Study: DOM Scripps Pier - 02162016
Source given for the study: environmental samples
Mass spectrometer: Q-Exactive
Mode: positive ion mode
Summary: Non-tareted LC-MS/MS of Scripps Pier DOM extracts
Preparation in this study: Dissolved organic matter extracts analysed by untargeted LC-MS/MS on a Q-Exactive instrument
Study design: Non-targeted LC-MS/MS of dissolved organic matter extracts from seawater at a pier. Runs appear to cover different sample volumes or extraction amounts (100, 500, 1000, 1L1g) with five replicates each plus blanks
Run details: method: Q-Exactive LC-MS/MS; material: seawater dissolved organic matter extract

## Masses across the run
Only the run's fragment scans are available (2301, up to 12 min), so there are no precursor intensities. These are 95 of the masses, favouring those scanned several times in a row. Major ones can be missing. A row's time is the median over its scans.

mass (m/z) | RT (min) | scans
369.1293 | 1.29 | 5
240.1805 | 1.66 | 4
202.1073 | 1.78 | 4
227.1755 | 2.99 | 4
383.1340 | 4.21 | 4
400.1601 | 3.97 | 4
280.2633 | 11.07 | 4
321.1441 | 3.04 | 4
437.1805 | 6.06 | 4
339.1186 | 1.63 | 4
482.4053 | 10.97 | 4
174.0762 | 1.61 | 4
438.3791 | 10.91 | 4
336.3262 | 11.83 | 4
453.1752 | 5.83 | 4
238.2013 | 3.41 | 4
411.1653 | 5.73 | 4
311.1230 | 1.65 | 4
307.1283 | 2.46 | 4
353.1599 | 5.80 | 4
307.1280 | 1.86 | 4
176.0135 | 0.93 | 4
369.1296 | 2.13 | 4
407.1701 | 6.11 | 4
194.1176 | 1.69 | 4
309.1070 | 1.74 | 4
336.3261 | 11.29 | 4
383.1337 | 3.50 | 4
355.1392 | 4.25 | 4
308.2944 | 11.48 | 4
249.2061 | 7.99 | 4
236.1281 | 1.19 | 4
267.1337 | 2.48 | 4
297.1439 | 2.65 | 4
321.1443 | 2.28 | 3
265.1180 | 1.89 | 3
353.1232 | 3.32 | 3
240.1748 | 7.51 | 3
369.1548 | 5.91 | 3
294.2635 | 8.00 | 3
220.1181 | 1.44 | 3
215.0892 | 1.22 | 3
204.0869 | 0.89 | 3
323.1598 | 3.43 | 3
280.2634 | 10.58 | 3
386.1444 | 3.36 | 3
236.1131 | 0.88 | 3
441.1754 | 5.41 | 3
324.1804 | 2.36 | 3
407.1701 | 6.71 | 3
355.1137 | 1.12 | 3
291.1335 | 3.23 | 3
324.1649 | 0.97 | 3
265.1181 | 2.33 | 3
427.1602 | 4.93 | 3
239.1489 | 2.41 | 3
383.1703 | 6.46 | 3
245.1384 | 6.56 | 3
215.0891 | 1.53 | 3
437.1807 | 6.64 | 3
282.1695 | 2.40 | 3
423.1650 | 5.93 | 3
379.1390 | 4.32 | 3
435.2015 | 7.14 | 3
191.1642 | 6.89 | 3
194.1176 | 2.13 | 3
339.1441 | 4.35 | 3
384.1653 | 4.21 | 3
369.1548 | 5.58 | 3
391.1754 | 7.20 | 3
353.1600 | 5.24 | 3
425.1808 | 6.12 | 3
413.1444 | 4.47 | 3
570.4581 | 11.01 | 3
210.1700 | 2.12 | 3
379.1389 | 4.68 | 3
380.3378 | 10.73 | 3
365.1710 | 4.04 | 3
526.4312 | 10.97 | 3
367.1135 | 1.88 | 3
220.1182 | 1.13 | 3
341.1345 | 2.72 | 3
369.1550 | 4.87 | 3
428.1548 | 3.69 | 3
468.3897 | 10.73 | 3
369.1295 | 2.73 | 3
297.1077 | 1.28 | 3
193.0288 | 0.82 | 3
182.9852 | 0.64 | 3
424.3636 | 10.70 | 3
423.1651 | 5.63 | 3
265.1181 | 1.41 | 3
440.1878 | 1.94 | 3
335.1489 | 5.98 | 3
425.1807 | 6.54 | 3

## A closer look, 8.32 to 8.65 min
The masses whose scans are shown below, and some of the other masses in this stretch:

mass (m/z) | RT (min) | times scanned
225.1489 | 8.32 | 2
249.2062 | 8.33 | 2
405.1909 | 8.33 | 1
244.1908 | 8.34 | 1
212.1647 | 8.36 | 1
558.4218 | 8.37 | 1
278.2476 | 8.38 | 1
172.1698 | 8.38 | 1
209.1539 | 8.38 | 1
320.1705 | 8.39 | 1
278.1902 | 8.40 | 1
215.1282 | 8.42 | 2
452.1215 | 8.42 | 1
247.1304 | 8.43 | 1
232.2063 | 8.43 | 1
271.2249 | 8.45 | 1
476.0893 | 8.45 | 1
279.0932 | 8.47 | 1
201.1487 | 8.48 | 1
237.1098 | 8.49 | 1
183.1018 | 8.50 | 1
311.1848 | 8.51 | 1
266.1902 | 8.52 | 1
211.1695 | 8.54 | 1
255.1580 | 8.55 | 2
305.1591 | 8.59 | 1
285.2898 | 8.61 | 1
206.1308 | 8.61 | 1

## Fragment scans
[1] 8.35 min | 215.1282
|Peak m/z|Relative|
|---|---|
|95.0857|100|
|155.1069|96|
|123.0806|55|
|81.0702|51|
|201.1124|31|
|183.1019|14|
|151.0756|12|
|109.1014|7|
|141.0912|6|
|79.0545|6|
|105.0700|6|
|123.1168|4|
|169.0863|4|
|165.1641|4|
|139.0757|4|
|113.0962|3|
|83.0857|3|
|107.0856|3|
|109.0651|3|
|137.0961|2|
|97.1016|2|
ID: C11H19O4+; most likely C11H18O4 as [M+H]+. No structure assigned. Confidence 0.99.
Fragment ions:
  79.0545: C6H7+
  81.0702: C6H9+
  95.0857: C7H11+
  105.0700: C8H9+
  109.1014: C8H13+
  123.0806: C8H11O+ (loss of C3H8O3)
  123.1168: C9H15+ (loss of C2H4O4)
  141.0912: C8H13O2+ (loss of C3H6O2)
  151.0756: C9H11O2+
  155.1069: C9H15O2+ (loss of C2H4O2)
  183.1019: C10H15O3+ (loss of CH4O)
  201.1124: C10H17O4+ (loss of CH2)

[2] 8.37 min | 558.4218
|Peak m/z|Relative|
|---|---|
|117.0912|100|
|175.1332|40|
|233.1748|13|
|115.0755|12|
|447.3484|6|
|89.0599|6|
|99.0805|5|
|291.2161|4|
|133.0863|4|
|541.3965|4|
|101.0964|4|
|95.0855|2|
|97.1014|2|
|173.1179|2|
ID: Tentatively PPG (9), CC(O)COC(C)COC(C)COC(C)COC(C)COC(C)COC(C)COC(C)COC(C)CO (C27H56O10, [M+NH4]+). Confidence 0.67.
Fragment ions:
  89.0599: C4H9O2+
  99.0805: C6H11O+
  115.0755: C6H11O2+
  117.0912: C6H13O2+
  175.1332: C9H19O3+
  233.1748: C12H25O4+
  291.2161: C15H31O5+
Possible structures for C27H56O10 [M+NH4]+ (probability):
  67% PPG (9), CC(O)COC(C)COC(C)COC(C)COC(C)COC(C)COC(C)COC(C)COC(C)CO
  33% other

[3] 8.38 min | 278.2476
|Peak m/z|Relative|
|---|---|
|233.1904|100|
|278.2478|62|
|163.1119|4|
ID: Composition C18H32NO+; not identified further. Confidence 1.00. Likely class: Benzene and substituted derivatives.
Fragment ions:
  163.1119: C11H15O+
  233.1904: C16H25O+ (loss of C2H7N)
  278.2478: C18H32NO+ precursor

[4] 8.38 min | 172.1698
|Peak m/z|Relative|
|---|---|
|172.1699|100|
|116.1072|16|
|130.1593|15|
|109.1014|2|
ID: C10H22NO+; most likely C10H21NO as [M+H]+. No structure assigned. Confidence 0.98. Likely class: Carboxylic acids and derivatives.
Fragment ions:
  109.1014: C8H13+
  116.1072: C6H14NO+ (loss of C4H8)
  130.1593: C8H20N+ (loss of C2H2O)
  172.1699: C10H22NO+ precursor
Possible structures for C10H21NO [M+H]+ (probability):
  17% N,N-Dibutylacetamide, CCCCN(CCCC)C(C)=O
  83% other

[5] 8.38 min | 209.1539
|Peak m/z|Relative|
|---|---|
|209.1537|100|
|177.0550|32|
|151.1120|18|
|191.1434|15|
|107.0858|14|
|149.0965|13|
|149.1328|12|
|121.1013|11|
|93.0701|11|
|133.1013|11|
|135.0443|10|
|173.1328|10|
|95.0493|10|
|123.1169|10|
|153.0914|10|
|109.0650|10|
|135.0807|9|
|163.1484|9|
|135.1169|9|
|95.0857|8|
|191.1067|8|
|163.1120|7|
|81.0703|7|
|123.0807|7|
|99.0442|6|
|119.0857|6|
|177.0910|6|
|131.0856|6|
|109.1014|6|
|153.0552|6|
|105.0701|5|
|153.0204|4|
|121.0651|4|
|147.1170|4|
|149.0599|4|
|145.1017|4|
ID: Composition C13H21O2+; not identified further. Confidence 1.00.
Fragment ions:
  81.0703: C6H9+
  93.0701: C7H9+
  95.0493: C6H7O+
  95.0857: C7H11+
  99.0442: C5H7O2+
  105.0701: C8H9+
  107.0858: C8H11+
  109.0650: C7H9O+
  109.1014: C8H13+
  119.0857: C9H11+ (loss of C4H10O2)
  121.0651: C8H9O+ (loss of C5H12O)
  121.1013: C9H13+ (loss of C4H8O2)
  123.0807: C8H11O+ (loss of C5H10O)
  123.1169: C9H15+ (loss of C4H6O2)
  131.0856: C10H11+
  133.1013: C10H13+ (loss of C3H8O2)
  135.0807: C9H11O+ (loss of C4H10O)
  135.1169: C10H15+ (loss of C3H6O2)
  145.1017: C11H13+
  147.1170: C11H15+ (loss of C2H6O2)
  149.0965: C10H13O+ (loss of C3H8O)
  149.1328: C11H17+ (loss of C2H4O2)
  151.1120: C10H15O+ (loss of C3H6O)
  153.0914: C9H13O2+ (loss of C4H8)
  163.1120: C11H15O+ (loss of C2H6O)
  163.1484: C12H19+ (loss of CH2O2)
  173.1328: C13H17+ (loss of 2 H2O)
  191.1434: C13H19O+ (loss of H2O)
  209.1537: C13H21O2+ precursor
Possible structures for C13H20O2 [M+H]+ (probability):
  11% CC(=O)C=CC12OC1(C)CCCC2(C)C
  3% 3,3,5-trimethyl-4-[(E)-3-oxobut-1-enyl]cyclohexan-1-one, CC(=O)C=CC1C(C)CC(=O)CC1(C)C
  86% other

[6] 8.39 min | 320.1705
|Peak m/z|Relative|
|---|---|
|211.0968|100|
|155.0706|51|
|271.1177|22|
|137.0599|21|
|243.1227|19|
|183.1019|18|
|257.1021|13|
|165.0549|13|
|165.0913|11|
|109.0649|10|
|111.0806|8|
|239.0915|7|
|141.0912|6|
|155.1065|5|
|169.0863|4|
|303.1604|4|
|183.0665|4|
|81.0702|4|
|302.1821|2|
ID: C14H26NO7+; most likely C14H22O7 as [M+NH4]+. No structure assigned. Confidence 0.98.
Fragment ions:
  109.0649: C7H9O+
  111.0806: C7H11O+
  137.0599: C8H9O2+
  141.0912: C8H13O2+
  155.0706: C8H11O3+
  155.1065: C9H15O2+
  165.0549: C9H9O3+
  165.0913: C10H13O2+
  169.0863: C9H13O3+
  183.1019: C10H15O3+
  211.0968: C11H15O4+
  239.0915: C12H15O5+
  243.1227: C12H19O5+ (loss of C2H7NO2)
  257.1021: C12H17O6+
  271.1177: C13H19O6+

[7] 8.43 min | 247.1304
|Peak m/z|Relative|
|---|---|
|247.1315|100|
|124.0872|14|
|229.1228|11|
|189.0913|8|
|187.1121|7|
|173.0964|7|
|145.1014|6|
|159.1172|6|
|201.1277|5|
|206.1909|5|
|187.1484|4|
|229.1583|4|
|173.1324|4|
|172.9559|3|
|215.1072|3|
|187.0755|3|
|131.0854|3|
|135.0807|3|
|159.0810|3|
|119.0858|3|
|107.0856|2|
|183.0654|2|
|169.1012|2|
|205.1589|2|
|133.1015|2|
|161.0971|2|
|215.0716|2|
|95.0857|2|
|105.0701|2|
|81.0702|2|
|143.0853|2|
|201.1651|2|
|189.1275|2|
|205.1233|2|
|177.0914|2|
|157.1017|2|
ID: Tentative composition C13H20NaO3+.

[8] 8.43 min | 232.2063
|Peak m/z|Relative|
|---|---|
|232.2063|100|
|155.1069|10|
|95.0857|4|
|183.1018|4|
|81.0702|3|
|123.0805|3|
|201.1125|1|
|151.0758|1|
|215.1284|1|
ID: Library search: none. Formula: undetermined. Low-mass fragments fit 95.0857 C7H11+, 81.0702 C6H9+.

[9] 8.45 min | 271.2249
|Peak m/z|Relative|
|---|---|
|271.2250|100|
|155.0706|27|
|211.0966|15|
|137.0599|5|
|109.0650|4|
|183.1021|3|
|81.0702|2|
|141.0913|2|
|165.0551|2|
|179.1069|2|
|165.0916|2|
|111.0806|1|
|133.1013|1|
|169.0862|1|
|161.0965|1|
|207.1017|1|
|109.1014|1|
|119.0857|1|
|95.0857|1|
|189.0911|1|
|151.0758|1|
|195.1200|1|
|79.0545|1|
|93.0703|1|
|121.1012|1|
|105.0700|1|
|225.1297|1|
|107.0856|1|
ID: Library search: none. Formula: undetermined.

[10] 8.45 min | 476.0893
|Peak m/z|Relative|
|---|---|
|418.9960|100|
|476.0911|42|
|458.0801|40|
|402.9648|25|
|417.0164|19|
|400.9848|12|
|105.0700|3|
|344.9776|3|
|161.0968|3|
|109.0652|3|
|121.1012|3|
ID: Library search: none. Formula: undetermined. Mass differences fit H2O to 458.0801, C3H9N to 417.0164.

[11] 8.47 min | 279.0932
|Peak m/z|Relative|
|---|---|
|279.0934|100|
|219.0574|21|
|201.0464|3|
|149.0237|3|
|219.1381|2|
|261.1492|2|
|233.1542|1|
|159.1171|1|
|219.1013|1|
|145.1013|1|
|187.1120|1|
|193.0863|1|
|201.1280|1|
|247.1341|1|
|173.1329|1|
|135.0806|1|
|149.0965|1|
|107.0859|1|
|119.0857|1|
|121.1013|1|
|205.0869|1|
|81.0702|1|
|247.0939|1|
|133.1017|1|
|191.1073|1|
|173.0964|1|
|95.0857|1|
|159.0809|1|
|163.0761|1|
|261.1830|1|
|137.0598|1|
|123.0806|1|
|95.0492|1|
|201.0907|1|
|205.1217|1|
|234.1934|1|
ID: Composition C18H16OP+; not identified further. This scan alone may not settle the call.

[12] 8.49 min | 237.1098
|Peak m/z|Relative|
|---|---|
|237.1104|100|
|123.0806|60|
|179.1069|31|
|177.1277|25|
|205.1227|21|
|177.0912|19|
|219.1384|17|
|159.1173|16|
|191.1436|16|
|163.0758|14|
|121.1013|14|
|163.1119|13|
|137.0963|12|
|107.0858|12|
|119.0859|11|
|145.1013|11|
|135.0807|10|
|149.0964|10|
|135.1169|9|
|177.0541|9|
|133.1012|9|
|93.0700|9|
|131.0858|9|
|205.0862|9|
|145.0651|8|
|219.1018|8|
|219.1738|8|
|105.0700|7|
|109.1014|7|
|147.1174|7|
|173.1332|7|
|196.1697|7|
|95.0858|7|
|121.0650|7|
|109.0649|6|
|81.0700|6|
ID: Appears at about the same time as scan 1, and the two masses fit one molecule, C11H18O4, as [M+H]+ there and [M+Na]+ here. That would make the ion C11H18NaO4+.
Fragment ions:
  81.0700: C6H9+
  93.0700: C7H9+
  95.0858: C7H11+
  105.0700: C8H9+
  107.0858: C8H11+
  109.0649: C7H9O+
  109.1014: C8H13+
  119.0859: C9H11+
  121.0650: C8H9O+
  121.1013: C9H13+
  123.0806: C8H11O+
  131.0858: C10H11+
  133.1012: C10H13+
  135.0807: C9H11O+
  135.1169: C10H15+
  137.0963: C9H13O+
  145.0651: C10H9O+
  145.1013: C11H13+
  149.0964: C10H13O+
  163.0758: C10H11O2+
  163.1119: C11H15O+
  177.0912: C11H13O2+
  179.1069: C11H15O2+
  237.1104: C11H18NaO4+ precursor

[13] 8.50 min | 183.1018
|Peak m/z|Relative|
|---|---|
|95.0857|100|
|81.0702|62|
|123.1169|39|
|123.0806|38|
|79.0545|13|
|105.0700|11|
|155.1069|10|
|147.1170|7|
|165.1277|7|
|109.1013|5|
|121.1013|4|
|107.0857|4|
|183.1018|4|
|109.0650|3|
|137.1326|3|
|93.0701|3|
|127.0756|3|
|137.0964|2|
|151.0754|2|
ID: Composition C10H15O3+; not identified further. Confidence 1.00.
Fragment ions:
  79.0545: C6H7+
  81.0702: C6H9+
  95.0857: C7H11+ (loss of C3H4O3)
  105.0700: C8H9+ (loss of C2H6O3)
  109.1013: C8H13+ (loss of C2H2O3)
  121.1013: C9H13+ (loss of CH2O3)
  123.0806: C8H11O+ (loss of C2H4O2)
  155.1069: C9H15O2+ (loss of CO)
  183.1018: C10H15O3+ precursor

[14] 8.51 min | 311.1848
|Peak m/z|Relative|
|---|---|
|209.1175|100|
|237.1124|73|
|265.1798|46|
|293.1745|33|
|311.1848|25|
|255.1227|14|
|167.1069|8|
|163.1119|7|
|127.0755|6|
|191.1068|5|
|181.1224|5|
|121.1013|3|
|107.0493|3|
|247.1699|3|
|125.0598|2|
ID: Composition C17H27O5+; not identified further. Confidence 0.94.
Fragment ions:
  127.0755: C7H11O2+
  163.1119: C11H15O+
  167.1069: C10H15O2+
  181.1224: C11H17O2+
  191.1068: C12H15O2+
  209.1175: C12H17O3+
  237.1124: C13H17O4+ (loss of C4H10O)
  255.1227: C13H19O5+ (loss of C4H8)
  265.1798: C16H25O3+ (loss of CH2O2)
  293.1745: C17H25O4+ (loss of H2O)
  311.1848: C17H27O5+ precursor

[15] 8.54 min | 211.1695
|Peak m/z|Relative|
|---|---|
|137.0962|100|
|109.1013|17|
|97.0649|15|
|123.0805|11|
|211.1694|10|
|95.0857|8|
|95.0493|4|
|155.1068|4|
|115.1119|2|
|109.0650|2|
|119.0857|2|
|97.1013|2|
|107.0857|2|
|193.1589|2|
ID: Composition C13H23O2+; not identified further. Confidence 1.00.
Fragment ions:
  95.0857: C7H11+
  97.0649: C6H9O+
  109.1013: C8H13+
  123.0805: C8H11O+ (loss of C5H12O)
  137.0962: C9H13O+ (loss of C4H10O)
  211.1694: C13H23O2+ precursor

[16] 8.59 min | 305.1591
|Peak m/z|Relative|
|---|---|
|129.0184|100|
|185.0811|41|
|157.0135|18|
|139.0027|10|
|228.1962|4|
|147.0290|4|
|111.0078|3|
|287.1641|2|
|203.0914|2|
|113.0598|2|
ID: [M+H]+ of C14H24O7; a weak lead is 1,3-Dibutyl citrate, CCCCOC(=O)CC(O)(CC(=O)OCCCC)C(=O)O or something close to it. Confidence 0.50.
Fragment ions:
  129.0184: C5H5O4+
  157.0135: C6H5O5+
  185.0811: C9H13O4+

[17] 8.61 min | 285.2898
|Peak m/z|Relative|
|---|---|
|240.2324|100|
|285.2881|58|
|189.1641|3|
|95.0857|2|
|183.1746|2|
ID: Likely N-[3-(Dimethylamino)propyl]dodecanamide, CCCCCCCCCCCC(=O)NCCCN(C)C or a close isomer (C17H36N2O, [M+H]+). Confidence 0.89.
Fragment ions:
  240.2324: C15H30NO+ (loss of C2H7N)
  285.2881: C17H37N2O+ precursor

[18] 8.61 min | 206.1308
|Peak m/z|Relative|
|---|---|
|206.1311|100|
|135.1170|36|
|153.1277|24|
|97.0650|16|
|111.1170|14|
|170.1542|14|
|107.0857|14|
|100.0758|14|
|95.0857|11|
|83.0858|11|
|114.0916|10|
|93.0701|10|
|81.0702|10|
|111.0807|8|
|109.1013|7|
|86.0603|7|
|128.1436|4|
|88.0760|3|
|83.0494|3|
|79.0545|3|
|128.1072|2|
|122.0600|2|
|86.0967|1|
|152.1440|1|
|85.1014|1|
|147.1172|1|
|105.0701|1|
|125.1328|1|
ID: Tentative composition C10H21ClNO+. Confidence 0.80.
Fragment ions:
  79.0545: C6H7+
  81.0702: C6H9+
  83.0494: C5H7O+
  83.0858: C6H11+
  86.0603: C4H8NO+
  88.0760: C4H10NO+
  93.0701: C7H9+
  95.0857: C7H11+
  97.0650: C6H9O+
  100.0758: C5H10NO+
  107.0857: C8H11+
  109.1013: C8H13+
  111.0807: C7H11O+
  111.1170: C8H15+ (loss of C2H6ClNO)
  114.0916: C6H12NO+ (loss of C4H9Cl)
  128.1072: C7H14NO+ (loss of C3H7Cl)
  128.1436: C8H18N+ (loss of C2H3ClO)
  170.1542: C10H20NO+ (loss of HCl)
  206.1311: C10H21ClNO+ precursor

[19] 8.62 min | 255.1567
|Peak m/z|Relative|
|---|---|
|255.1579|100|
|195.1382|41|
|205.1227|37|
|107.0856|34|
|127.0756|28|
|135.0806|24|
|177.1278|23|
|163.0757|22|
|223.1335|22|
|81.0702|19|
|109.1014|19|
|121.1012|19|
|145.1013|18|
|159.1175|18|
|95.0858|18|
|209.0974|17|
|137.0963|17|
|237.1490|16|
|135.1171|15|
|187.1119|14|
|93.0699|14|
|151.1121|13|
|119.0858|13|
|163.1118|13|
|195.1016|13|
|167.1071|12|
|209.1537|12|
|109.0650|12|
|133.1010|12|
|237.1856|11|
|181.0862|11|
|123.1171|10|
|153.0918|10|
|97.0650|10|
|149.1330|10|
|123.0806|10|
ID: C12H24NaO4+; most likely C12H24O4 as [M+Na]+. No structure assigned. This scan alone may not settle the call. Confidence 0.83.
Fragment ions:
  81.0702: C6H9+
  93.0699: C7H9+
  95.0858: C7H11+
  97.0650: C6H9O+
  107.0856: C8H11+
  109.0650: C7H9O+
  109.1014: C8H13+
  119.0858: C9H11+
  121.1012: C9H13+
  123.0806: C8H11O+
  123.1171: C9H15+
  127.0756: C7H11O2+
  133.1010: C10H13+
  135.0806: C9H11O+
  135.1171: C10H15+
  137.0963: C9H13O+
  145.1013: C11H13+
  149.1330: C11H17+
  151.1121: C10H15O+
  153.0918: C9H13O2+
  159.1175: C12H15+
  163.1118: C11H15O+
  167.1071: C10H15O2+
  177.1278: C12H17O+
  195.1382: C12H19O2+
  255.1579: C12H24NaO4+ precursor

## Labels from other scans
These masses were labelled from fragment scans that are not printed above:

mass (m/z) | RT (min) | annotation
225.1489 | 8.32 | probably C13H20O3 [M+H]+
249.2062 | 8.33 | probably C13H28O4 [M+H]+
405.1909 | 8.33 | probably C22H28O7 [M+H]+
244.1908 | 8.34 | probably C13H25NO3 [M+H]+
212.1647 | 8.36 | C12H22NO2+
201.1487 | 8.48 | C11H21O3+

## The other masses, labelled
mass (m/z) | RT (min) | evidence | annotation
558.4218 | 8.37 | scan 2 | tentatively PPG (9), C27H56O10 [M+NH4]+, usually a lab contaminant
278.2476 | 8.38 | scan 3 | C18H32NO+
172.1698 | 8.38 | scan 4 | probably C10H21NO [M+H]+
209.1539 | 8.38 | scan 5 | C13H21O2+
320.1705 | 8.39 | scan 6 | probably C14H22O7 [M+NH4]+
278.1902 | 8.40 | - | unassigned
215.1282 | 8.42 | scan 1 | probably C11H18O4 [M+H]+
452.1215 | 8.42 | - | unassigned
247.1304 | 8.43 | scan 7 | tentatively C13H20NaO3+
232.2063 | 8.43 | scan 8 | unassigned
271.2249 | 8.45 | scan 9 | unassigned
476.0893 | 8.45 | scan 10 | unassigned
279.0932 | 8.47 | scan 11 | probably C18H16OP+
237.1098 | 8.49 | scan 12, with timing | probably [M+Na]+ of the molecule that gives 215.1282 (C11H18O4)
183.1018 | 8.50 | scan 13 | C10H15O3+
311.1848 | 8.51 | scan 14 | C17H27O5+
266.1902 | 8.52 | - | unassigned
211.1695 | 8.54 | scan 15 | C13H23O2+
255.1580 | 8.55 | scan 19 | probably C12H24O4 [M+Na]+
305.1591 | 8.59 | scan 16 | tentatively 1,3-Dibutyl citrate or an isomer, C14H24O7 [M+H]+, usually a lab contaminant
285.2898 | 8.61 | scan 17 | likely N-[3-(Dimethylamino)propyl]dodecanamide or an isomer, C17H36N2O [M+H]+, usually a lab contaminant
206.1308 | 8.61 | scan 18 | tentatively C10H21ClNO+

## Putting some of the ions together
- At 8.42 min, 2 masses probably come from one molecule, C11H18O4: 215.1282 [M+H]+ and 237.1098 [M+Na]+.